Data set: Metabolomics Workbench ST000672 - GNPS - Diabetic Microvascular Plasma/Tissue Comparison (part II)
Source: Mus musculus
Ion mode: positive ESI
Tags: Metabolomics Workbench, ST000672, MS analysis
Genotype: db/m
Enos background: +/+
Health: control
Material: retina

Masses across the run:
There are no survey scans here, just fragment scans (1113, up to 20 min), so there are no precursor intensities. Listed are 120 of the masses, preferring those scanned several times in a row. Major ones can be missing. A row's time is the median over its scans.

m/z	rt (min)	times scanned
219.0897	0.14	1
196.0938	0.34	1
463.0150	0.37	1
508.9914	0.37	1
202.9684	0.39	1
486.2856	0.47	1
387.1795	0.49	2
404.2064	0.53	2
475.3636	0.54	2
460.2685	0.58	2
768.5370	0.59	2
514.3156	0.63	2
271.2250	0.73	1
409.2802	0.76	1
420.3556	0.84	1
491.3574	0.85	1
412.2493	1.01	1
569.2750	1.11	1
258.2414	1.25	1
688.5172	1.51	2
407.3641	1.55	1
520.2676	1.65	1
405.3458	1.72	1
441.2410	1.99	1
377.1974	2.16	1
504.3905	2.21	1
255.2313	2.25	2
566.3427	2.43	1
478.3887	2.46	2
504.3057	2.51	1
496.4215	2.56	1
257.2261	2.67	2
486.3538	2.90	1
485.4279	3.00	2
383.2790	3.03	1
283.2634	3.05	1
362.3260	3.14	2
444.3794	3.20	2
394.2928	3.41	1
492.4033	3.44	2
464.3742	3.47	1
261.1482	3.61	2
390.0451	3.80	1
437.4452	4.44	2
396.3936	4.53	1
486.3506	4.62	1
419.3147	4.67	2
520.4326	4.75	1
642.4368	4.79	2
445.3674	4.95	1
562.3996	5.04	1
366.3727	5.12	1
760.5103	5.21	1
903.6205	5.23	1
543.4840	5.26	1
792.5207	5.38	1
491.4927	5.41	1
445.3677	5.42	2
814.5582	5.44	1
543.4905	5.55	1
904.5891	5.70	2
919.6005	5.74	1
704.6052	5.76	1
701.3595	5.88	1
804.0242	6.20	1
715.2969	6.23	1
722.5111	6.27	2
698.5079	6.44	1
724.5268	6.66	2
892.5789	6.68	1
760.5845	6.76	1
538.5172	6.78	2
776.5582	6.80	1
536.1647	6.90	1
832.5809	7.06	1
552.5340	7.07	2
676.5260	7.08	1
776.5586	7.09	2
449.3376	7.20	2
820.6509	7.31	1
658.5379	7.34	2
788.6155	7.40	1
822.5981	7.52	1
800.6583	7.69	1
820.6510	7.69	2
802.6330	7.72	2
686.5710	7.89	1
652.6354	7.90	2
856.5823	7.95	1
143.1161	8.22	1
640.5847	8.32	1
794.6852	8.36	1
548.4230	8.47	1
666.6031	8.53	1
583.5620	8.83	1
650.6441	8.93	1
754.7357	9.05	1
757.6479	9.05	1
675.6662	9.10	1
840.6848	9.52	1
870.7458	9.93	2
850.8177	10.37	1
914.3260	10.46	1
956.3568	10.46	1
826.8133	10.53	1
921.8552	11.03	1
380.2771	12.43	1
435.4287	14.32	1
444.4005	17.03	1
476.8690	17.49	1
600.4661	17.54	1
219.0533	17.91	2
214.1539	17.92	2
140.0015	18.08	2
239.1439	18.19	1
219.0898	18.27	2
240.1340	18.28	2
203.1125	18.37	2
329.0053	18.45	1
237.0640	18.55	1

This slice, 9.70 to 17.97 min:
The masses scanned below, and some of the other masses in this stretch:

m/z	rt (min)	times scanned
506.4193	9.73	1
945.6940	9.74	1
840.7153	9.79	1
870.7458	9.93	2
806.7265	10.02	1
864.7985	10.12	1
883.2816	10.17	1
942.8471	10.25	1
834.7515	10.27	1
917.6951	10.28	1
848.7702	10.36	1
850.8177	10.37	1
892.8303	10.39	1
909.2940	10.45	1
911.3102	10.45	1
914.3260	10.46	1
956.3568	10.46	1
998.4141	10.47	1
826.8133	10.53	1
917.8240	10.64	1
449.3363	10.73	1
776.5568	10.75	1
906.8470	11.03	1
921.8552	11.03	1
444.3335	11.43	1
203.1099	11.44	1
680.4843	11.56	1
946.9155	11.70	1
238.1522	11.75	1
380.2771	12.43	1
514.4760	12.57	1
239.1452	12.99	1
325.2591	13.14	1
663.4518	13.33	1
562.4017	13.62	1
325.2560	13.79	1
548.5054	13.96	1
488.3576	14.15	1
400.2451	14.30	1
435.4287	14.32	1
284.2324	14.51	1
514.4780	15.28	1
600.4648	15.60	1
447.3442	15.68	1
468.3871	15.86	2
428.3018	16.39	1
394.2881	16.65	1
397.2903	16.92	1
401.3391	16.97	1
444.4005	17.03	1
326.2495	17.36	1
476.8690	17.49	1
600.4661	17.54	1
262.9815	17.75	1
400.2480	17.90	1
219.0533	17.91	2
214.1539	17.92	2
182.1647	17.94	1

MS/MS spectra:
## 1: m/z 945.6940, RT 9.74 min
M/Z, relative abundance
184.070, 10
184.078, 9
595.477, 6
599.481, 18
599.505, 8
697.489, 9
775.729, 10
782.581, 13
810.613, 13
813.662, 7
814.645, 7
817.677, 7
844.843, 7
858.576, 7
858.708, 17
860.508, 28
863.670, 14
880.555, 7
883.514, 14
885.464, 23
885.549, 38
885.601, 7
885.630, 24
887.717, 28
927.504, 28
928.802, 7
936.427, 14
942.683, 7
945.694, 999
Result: The ion is C61H94NaO6+. This ion alone may not settle the call.

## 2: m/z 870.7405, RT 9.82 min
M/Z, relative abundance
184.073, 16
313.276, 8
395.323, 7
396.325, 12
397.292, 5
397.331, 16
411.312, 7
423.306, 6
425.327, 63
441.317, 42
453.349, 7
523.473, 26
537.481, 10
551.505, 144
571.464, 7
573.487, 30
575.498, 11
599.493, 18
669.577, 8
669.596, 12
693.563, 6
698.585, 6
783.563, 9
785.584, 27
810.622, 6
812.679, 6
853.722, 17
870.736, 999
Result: Ion formula probably C55H98NO6+.

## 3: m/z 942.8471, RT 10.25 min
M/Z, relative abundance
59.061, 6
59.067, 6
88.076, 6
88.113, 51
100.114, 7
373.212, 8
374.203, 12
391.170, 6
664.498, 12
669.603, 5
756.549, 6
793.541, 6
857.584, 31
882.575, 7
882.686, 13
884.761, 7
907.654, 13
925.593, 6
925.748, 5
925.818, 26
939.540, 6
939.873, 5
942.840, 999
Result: Small ions: 88.076 C4H10NO+, 59.061 C2H7N2+. Formula: undetermined. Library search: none.

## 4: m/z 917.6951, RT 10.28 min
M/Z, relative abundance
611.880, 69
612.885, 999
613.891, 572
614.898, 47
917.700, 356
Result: Ion formula probably C57H98KO6+. This ion alone may not settle the call.

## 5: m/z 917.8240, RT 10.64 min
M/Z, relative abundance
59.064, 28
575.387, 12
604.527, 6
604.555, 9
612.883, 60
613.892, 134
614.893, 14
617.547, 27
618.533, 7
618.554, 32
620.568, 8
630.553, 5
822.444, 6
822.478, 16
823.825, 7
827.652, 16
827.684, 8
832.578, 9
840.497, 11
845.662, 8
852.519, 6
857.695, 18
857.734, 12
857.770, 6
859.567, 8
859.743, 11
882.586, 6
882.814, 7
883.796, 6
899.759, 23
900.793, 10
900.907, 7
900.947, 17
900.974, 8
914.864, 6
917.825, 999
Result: Ion formula probably C57H109N2O6+. This ion alone may not settle the call.

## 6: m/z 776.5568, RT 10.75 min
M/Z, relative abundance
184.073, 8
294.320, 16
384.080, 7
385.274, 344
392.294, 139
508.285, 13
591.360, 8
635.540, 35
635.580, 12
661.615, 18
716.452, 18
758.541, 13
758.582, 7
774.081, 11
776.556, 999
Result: Precursor loses C2H8NO4P to 635.540. Tentatively the lipid PE O-40:7 (C45H78NO7P, [M+H]+). Confidence 0.51.

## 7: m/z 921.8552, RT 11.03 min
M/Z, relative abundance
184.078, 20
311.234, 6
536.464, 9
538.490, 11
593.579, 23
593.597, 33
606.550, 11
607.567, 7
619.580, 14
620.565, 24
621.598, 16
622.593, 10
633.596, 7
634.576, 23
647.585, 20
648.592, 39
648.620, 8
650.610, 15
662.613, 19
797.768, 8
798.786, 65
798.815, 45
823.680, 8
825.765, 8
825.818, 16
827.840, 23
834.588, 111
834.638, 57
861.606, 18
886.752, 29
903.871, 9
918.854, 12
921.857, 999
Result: Ion formula probably C57H113N2O6+. This ion alone may not settle the call.

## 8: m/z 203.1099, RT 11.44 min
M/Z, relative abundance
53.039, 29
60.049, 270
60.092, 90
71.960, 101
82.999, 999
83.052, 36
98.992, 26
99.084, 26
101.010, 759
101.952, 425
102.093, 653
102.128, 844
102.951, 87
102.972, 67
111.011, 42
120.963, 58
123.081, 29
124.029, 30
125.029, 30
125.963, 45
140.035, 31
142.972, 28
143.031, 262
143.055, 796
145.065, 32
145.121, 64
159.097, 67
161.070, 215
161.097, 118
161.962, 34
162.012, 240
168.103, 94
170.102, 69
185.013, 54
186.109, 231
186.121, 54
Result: Formula: undetermined. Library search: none.

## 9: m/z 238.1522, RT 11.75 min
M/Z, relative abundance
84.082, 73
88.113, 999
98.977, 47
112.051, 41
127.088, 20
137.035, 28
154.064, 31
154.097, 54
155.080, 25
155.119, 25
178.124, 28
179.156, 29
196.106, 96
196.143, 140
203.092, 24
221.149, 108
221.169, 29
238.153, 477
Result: Precursor loses C2H2O to 196.143. Small ions: 88.113 C5H14N+, 84.082 C5H10N+. Formula: undetermined. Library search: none.

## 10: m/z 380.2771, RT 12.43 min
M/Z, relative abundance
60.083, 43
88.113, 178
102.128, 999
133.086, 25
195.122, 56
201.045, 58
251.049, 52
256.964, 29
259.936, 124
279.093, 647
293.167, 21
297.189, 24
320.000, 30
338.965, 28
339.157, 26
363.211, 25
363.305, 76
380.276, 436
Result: Small ions: 102.128 C6H16N+, 88.113 C5H14N+. Formula: undetermined. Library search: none.

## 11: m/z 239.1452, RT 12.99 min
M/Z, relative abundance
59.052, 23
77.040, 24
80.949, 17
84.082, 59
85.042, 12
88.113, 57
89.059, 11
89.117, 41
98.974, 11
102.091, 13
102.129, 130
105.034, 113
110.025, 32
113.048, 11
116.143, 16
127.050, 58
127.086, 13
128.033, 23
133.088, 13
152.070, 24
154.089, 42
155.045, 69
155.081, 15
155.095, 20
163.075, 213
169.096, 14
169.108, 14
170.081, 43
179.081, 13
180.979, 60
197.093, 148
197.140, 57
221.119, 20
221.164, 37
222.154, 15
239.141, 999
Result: Small ions: 116.143 C7H18N+, 77.040 C6H5+. Formula: undetermined. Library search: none.

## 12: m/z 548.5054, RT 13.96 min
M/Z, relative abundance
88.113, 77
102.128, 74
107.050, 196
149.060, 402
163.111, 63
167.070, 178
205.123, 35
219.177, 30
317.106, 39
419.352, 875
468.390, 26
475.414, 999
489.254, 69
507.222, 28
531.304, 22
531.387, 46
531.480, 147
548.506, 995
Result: Precursor loses NH3 to 531.480. Peaks explained: 531.480 C35H63O3+, 475.414 C31H55O3+, 419.352 C27H47O3+, 167.070 C9H11O3+, 149.060 C9H9O2+, 107.050 C7H7O+. Likely Irganox 1076, CCCCCCCCCCCCCCCCCCOC(=O)CCc1cc(C(C)(C)C)c(O)c(C(C)(C)C)c1 or a close isomer (C35H62O3, [M+NH4]+). Confidence 0.87.
Candidates for C35H62O3 [M+NH4]+, with the chance of each: Irganox 1076, CCCCCCCCCCCCCCCCCCOC(=O)CCc1cc(C(C)(C)C)c(O)c(C(C)(C)C)c1 (0.38); octadecyl 3-(2,3-ditert-butyl-4-hydroxyphenyl)propanoate, CCCCCCCCCCCCCCCCCCOC(=O)CCc1ccc(O)c(C(C)(C)C)c1C(C)(C)C (0.03); none of these (0.59)

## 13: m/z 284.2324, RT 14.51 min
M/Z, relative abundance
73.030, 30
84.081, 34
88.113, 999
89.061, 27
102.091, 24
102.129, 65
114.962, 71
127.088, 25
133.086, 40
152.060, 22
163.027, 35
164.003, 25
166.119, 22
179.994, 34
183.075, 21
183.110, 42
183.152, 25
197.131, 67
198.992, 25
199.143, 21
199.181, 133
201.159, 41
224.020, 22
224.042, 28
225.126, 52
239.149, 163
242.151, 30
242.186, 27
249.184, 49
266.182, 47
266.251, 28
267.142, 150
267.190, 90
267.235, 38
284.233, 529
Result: Small ions: 102.129 C6H16N+, 88.113 C5H14N+. Tentative formulas, best first: C15H30N3O2+ 0.11. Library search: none.

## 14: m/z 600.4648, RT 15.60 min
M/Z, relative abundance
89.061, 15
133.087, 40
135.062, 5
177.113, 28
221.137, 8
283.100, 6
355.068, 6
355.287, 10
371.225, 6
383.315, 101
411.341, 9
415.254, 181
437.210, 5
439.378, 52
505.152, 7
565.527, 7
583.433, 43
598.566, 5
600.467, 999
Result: Peaks explained: 439.378 C27H51O4+, 415.254 C18H39O10+, 133.087 C6H13O3+. Likely Polidocanol, CCCCCCCCCCCCOCCOCCOCCOCCOCCOCCOCCOCCOCCO or a close isomer (C30H62O10, [M+NH4]+). Confidence 0.78.
Candidates for C30H62O10 [M+NH4]+, with the chance of each: Polidocanol, CCCCCCCCCCCCOCCOCCOCCOCCOCCOCCOCCOCCOCCO (0.31); CCCCCCCCCCC(C)OCCOCCOCCOCCOCCOCCOCCOCCOCCO (in silico) (0.04); none of these (0.65)

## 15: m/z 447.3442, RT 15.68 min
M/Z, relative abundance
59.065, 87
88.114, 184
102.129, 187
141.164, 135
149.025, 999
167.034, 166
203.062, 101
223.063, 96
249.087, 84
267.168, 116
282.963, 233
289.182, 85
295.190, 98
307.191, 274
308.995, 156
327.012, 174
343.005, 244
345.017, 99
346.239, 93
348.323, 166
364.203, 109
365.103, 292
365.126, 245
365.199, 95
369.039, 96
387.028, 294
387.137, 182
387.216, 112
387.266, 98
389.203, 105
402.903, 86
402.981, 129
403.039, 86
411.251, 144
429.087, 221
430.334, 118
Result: Small ions: 141.164 C10H21+, 102.129 C6H16N+. Formula: undetermined. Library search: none.

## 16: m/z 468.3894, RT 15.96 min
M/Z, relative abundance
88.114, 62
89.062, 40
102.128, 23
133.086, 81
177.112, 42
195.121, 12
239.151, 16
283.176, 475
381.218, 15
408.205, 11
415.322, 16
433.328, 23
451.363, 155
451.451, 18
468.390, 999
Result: Precursor loses NH3 to 451.363. Fragment formulas: 451.363 C24H51O7+, 283.176 C12H27O7+. [M+NH4]+ of C24H50O7; a weak lead is Hexaethylene glycol monododecyl ether, CCCCCCCCCCCCOCCOCCOCCOCCOCCOCCO or something close to it. Confidence 0.51.
Candidates for C24H50O7 [M+NH4]+, with the chance of each: Hexaethylene glycol monododecyl ether, CCCCCCCCCCCCOCCOCCOCCOCCOCCOCCO (0.27); CCCCCCCCCCC(C)OCCOCCOCCOCCOCCOCCO (in silico) (0.04); CCCCCCCC(CCCC)OCCOCCOCCOCCOCCOCCO (0.03); none of these (0.66)

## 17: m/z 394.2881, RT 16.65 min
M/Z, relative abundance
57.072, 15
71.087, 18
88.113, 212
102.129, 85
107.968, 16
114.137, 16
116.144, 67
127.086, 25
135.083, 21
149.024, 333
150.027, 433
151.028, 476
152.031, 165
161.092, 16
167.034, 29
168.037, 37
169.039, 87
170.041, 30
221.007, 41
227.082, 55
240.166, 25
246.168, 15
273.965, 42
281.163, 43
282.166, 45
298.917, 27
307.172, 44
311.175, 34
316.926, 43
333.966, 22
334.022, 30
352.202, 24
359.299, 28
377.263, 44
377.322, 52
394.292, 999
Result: Small ions: 116.144 C7H18N+, 88.113 C5H14N+. Formula: undetermined. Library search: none.

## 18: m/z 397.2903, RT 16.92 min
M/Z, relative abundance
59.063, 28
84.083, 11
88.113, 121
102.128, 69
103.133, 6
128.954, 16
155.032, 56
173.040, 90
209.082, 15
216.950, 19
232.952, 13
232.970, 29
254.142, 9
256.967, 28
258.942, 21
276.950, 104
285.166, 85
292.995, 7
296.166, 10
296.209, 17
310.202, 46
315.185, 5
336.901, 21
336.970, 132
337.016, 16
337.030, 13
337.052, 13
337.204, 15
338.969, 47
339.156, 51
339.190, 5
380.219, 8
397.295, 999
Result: Small ions: 102.128 C6H16N+, 88.113 C5H14N+. Formula: undetermined. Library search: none.

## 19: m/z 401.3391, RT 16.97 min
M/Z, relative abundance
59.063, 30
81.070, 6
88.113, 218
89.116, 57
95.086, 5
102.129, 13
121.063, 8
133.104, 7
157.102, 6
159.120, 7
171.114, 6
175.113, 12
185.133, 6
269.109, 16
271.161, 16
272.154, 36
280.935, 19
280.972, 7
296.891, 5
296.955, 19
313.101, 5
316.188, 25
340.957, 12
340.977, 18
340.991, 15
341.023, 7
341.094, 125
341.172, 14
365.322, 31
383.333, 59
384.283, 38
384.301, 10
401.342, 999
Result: Small ions: 102.129 C6H16N+, 88.113 C5H14N+. Formula: undetermined. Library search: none.

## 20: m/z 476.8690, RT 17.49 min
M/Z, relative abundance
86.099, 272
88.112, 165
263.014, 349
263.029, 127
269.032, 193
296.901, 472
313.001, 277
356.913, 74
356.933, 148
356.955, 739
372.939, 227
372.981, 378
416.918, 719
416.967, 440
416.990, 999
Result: Reads as inorganic or metal-containing ion. A better scan would help confirm this. Confidence 0.54.

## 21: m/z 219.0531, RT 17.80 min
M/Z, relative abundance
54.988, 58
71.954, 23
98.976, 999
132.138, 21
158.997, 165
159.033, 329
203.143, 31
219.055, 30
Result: Reads as metal adduct ion. Confidence 0.60.

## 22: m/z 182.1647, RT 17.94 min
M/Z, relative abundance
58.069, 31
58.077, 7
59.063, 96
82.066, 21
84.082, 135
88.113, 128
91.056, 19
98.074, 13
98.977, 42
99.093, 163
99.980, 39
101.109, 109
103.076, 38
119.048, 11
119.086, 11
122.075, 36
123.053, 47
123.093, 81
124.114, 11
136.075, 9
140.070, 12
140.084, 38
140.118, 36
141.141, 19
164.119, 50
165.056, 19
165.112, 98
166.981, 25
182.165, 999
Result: Precursor loses C3H6 to 140.118, C3H9N to 123.093. Ion formula probably C10H20N3+. This ion alone may not settle the call.

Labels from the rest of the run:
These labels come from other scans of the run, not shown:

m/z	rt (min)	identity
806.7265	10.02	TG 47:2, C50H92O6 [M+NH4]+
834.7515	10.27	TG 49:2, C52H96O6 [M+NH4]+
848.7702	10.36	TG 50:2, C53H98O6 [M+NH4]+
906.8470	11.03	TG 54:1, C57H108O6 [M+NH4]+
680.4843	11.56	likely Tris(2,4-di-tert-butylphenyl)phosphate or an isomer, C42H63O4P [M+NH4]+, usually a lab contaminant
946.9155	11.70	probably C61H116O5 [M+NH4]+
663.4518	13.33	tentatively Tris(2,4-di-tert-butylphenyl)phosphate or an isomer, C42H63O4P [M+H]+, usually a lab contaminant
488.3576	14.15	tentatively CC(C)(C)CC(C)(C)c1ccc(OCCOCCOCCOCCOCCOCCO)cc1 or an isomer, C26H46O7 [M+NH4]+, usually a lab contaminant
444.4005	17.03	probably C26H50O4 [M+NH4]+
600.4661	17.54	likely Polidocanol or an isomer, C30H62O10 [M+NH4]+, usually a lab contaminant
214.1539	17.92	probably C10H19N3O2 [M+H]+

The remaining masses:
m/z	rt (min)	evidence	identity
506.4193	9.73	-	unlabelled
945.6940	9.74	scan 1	probably C61H94NaO6+
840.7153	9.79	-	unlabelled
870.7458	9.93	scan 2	perhaps an isotope peak of C55H98NO6+
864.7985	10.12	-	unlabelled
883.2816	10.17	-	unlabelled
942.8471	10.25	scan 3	unlabelled
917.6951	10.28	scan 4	tentatively C57H98KO6+
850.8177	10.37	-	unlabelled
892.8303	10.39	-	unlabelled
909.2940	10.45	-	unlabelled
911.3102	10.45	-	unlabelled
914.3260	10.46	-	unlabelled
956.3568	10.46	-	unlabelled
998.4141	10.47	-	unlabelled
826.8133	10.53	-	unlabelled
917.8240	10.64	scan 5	tentatively C57H109N2O6+
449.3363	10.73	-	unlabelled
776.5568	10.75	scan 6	tentatively PE O-40:7, C45H78NO7P [M+H]+
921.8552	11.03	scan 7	tentatively C57H113N2O6+
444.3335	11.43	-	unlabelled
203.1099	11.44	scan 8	unlabelled
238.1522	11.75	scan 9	unlabelled
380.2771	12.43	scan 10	unlabelled
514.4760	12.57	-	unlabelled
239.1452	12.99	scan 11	unlabelled
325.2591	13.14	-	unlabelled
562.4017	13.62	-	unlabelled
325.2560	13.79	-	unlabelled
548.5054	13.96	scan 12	likely Irganox 1076 or an isomer, C35H62O3 [M+NH4]+, usually a lab contaminant
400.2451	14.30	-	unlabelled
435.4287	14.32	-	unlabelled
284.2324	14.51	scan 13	unlabelled
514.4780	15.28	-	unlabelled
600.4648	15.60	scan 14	likely Polidocanol or an isomer, C30H62O10 [M+NH4]+, usually a lab contaminant
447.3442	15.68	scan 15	unlabelled
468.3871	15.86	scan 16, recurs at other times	tentatively Hexaethylene glycol monododecyl ether or an isomer, C24H50O7 [M+NH4]+, usually a lab contaminant (perhaps background, or a peak's tail)
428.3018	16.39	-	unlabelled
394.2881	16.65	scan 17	unlabelled
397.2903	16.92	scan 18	unlabelled
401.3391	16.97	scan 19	unlabelled
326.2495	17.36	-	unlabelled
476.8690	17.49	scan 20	probably an inorganic or metal-containing ion
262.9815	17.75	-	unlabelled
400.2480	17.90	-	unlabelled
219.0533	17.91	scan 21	probably a metal adduct ion
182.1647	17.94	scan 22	tentatively C10H20N3+